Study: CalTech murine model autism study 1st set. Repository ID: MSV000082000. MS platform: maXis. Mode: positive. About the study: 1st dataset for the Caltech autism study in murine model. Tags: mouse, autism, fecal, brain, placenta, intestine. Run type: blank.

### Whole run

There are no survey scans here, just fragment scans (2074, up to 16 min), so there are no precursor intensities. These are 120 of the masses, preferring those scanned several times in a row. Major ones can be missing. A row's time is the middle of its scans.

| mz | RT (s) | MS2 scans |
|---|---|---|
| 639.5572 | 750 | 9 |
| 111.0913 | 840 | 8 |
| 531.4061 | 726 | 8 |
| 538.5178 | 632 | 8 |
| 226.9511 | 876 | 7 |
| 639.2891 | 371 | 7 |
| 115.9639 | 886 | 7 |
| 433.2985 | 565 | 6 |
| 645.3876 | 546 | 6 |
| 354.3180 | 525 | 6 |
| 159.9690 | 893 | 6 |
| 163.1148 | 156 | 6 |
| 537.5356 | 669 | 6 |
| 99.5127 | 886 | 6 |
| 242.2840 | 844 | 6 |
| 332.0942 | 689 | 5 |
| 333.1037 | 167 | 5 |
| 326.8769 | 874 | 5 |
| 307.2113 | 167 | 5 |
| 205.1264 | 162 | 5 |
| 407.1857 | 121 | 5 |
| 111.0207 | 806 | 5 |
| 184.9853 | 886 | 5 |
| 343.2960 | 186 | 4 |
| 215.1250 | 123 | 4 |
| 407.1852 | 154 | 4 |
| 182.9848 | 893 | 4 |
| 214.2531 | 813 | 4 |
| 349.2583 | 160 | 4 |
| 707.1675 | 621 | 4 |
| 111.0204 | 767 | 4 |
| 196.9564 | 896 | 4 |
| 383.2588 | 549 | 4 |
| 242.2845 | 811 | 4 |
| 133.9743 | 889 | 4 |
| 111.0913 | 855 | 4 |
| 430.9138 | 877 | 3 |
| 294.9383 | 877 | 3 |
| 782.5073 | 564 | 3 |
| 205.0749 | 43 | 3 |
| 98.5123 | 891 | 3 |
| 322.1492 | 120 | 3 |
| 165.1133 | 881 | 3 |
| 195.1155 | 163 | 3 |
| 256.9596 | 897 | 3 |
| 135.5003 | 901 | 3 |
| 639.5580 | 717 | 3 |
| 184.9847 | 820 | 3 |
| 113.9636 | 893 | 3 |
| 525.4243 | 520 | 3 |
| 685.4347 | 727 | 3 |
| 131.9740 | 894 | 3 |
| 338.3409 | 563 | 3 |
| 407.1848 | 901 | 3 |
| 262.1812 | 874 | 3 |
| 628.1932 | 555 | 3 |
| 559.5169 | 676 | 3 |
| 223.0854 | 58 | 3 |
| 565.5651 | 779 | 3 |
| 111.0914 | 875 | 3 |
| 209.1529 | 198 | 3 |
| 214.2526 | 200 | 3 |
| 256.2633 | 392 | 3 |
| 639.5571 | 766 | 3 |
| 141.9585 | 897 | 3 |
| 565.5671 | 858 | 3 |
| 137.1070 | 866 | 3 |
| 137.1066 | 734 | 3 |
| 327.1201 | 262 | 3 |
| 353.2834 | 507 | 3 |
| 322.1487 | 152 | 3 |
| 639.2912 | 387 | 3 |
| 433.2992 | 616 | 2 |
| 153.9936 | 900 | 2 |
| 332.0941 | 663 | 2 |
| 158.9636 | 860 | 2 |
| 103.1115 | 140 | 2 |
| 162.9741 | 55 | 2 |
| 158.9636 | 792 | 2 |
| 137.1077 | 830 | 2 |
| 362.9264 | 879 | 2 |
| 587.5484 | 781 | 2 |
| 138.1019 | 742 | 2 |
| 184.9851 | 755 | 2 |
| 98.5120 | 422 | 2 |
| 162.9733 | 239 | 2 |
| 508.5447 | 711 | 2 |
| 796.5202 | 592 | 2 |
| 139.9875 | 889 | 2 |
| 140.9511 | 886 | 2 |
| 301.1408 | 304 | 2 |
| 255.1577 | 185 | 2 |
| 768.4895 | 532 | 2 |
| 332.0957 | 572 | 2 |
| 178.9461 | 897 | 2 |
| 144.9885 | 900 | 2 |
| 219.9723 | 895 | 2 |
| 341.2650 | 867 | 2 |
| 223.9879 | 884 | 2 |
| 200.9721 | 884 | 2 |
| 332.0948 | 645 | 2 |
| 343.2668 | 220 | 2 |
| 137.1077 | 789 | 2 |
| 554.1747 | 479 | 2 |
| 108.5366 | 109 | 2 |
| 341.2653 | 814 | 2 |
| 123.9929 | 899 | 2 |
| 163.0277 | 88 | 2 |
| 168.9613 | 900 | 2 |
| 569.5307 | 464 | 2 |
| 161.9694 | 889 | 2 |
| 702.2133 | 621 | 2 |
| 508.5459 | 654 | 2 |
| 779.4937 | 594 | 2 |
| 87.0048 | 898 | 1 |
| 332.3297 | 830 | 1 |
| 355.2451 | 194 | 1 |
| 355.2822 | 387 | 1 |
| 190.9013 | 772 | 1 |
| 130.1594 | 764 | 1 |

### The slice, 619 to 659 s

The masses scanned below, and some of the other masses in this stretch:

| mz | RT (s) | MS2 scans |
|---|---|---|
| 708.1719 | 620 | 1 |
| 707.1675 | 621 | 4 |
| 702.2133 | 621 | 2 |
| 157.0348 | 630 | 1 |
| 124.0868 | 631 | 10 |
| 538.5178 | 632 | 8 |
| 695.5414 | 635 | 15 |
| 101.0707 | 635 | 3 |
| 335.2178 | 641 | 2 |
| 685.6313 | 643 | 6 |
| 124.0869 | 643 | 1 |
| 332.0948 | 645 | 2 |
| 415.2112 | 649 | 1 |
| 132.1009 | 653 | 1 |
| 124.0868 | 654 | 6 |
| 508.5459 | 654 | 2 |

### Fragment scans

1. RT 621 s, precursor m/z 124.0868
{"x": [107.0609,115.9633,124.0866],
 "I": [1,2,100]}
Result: Likely formula C6H9N3 ([M+H]+, ion C6H10N3+).

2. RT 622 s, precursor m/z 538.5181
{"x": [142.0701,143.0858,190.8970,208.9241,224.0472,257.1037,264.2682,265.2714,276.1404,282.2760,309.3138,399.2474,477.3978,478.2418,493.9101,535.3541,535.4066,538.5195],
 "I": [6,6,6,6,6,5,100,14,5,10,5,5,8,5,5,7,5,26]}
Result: The fragments point to ceramide: Cer 18:1;O2/16:0, C34H67NO3, [M+H]+.
Fragment ions:
143.0858 C11H11+
264.2682 C18H34N+
282.2760 C18H36NO+
309.3138 C21H41O+
538.5195 precursor

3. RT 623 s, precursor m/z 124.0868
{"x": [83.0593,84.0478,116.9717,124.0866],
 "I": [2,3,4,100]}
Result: Best ion formula, uncertain: C6H10N3+.

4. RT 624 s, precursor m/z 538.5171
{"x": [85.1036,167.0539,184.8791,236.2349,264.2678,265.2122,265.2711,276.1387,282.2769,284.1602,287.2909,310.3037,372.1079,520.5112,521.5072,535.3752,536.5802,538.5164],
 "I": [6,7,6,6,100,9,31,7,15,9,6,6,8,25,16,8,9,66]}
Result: ceramide; Cer 18:1;O2/16:0; C34H67NO3; [M+H]+. Double-bond positions are not determined.
Fragment ions:
236.2349 C16H30N+
264.2678 C18H34N+
282.2769 C18H36NO+
538.5164 precursor

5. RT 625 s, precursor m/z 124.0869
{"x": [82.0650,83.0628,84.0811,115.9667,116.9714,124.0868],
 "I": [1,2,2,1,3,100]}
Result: Best ion formula, uncertain: C6H10N3+.

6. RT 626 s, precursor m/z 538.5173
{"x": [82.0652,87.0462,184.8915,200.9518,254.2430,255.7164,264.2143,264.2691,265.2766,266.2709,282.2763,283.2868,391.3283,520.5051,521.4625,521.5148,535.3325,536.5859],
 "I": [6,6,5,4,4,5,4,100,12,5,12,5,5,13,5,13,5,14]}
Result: Level 3: Cer 18:1;O2/16:0 | C34H67NO3 | [M+H]+.
Fragment ions:
82.0652 C5H8N+
264.2691 C18H34N+
282.2763 C18H36NO+
520.5051 C34H66NO2+ (H2O lost)

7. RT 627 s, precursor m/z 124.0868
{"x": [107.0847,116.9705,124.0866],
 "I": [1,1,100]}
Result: Best ion formula, uncertain: C6H10N3+. A better scan would help confirm this.

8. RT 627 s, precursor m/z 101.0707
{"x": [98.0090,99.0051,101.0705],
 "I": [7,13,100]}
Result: Best ion formula, uncertain: C4H9N2O+.

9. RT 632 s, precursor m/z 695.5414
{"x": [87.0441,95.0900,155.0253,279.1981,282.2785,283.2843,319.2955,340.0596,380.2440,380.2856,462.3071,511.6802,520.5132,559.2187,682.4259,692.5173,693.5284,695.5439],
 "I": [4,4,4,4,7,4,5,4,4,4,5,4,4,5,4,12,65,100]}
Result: Best ion formula, uncertain: C36H75N2O10+.

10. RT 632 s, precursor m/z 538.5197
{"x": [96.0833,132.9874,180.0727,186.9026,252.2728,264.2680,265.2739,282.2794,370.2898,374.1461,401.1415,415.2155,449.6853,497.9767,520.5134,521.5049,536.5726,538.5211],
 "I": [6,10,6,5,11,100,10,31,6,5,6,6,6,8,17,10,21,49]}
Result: Lipid: Cer 18:1;O2/16:0 (C34H67NO3, [M+H]+).
Fragment ions:
264.2680 C18H34N+
282.2794 C18H36NO+
538.5211 precursor

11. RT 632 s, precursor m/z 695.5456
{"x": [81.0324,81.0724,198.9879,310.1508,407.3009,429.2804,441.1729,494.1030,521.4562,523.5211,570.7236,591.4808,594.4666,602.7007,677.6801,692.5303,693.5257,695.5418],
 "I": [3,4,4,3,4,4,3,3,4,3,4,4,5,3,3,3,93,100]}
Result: Formula candidates: C41H75O8+, score 0.38.

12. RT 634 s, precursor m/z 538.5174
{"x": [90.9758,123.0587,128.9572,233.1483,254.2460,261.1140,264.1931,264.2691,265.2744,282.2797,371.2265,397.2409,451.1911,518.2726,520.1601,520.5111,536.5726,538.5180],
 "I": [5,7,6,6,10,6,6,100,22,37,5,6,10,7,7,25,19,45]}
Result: Cer 18:1;O2/16:0, C34H67NO3, [M+H]+; ceramide by its class-specific fragments.
Fragment ions:
254.2460 C16H32NO+
264.2691 C18H34N+
282.2797 C18H36NO+
538.5180 precursor

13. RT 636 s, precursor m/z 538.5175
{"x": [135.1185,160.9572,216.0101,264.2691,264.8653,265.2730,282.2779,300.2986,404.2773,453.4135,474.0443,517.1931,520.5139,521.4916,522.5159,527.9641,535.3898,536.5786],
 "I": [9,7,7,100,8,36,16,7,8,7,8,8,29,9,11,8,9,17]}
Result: Lipid: Cer 18:1;O2/16:0 (C34H67NO3, [M+H]+).
Fragment ions:
264.2691 C18H34N+
282.2779 C18H36NO+
521.4916 C34H65O3+ (NH3 lost)

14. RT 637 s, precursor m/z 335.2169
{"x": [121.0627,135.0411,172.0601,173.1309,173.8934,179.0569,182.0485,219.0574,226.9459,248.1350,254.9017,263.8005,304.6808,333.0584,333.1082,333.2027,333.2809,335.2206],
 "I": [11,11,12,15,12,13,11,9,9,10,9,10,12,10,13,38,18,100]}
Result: Best ion formula, uncertain: C18H32NaO4+. A better scan would help confirm this.

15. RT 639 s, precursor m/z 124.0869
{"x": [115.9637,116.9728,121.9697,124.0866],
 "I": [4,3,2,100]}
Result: Best ion formula, uncertain: C6H10N3+. A better scan would help confirm this.

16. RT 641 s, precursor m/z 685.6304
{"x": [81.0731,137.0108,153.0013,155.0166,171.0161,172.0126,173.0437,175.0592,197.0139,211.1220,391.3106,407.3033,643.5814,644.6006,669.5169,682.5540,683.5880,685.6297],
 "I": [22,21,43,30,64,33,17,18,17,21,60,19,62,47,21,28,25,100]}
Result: Mass differences fit C3H6 to 643.5814.

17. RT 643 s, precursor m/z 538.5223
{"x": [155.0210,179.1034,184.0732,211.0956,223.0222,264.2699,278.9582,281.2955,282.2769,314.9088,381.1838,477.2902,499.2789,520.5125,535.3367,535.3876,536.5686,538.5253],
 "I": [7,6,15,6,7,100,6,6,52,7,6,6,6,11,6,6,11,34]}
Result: The ion is C34H68NO3+. A better scan would help confirm this.

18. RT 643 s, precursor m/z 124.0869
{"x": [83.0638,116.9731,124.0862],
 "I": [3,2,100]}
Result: Best ion formula, uncertain: C6H10N3+. A better scan would help confirm this.

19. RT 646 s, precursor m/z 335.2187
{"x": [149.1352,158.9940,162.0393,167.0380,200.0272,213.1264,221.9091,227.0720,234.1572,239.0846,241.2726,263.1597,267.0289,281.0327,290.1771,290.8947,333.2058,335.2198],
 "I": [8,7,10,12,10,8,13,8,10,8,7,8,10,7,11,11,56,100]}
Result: Best ion formula, uncertain: C18H32NaO4+.

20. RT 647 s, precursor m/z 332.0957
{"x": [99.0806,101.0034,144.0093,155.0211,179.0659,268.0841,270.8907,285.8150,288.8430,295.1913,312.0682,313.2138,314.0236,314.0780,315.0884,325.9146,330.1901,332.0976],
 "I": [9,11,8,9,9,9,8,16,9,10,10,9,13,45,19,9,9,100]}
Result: Small ions: 99.0806 C6H11O+.

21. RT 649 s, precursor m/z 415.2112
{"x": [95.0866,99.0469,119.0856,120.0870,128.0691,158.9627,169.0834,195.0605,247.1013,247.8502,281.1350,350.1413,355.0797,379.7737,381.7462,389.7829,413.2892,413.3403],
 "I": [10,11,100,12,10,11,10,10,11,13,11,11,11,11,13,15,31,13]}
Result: Best ion formula, uncertain: C24H31O6+. Some main peaks are unassigned, so the spectrum may be mixed.

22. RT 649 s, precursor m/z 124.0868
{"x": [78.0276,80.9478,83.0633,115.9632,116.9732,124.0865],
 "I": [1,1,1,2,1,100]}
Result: Best ion formula, uncertain: C6H10N3+. A better scan would help confirm this.

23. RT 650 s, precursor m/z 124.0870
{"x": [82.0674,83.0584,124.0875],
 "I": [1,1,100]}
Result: Best ion formula, uncertain: C6H10N3+. A better scan would help confirm this.

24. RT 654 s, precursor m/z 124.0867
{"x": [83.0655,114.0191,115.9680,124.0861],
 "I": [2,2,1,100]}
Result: Likely formula C6H9N3 ([M+H]+, ion C6H10N3+).

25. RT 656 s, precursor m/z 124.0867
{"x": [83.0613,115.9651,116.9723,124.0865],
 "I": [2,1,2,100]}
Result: Best ion formula, uncertain: C6H10N3+. A better scan would help confirm this.

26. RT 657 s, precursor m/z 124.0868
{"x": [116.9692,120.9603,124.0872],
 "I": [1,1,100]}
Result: The ion is C6H10N3+. A better scan would help confirm this.

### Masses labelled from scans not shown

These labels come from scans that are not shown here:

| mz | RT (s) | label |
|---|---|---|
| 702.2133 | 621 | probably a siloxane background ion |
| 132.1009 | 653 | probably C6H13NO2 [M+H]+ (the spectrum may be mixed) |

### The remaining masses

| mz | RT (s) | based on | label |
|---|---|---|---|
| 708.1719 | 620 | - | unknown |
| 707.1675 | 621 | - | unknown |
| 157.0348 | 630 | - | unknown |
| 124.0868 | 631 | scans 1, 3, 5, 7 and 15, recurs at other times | probably C6H9N3 [M+H]+ (perhaps background, or a peak's tail) |
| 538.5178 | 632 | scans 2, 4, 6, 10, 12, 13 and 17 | Cer 18:1;O2/16:0, C34H67NO3 [M+H]+ |
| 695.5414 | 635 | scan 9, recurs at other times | tentatively C36H75N2O10+ (perhaps background, or a peak's tail) |
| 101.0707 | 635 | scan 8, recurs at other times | tentatively C4H9N2O+ (perhaps background, or a peak's tail) |
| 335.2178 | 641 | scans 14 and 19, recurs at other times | tentatively C18H32NaO4+ (perhaps background, or a peak's tail) |
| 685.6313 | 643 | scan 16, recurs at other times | unknown (perhaps background, or a peak's tail) |
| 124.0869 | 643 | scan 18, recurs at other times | tentatively C6H10N3+ (perhaps background, or a peak's tail) |
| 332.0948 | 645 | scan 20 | unknown |
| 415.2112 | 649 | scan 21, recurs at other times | tentatively C24H31O6+ (the spectrum may be mixed) (perhaps background, or a peak's tail) |
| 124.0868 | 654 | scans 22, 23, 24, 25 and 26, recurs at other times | probably C6H9N3 [M+H]+ (perhaps background, or a peak's tail) |
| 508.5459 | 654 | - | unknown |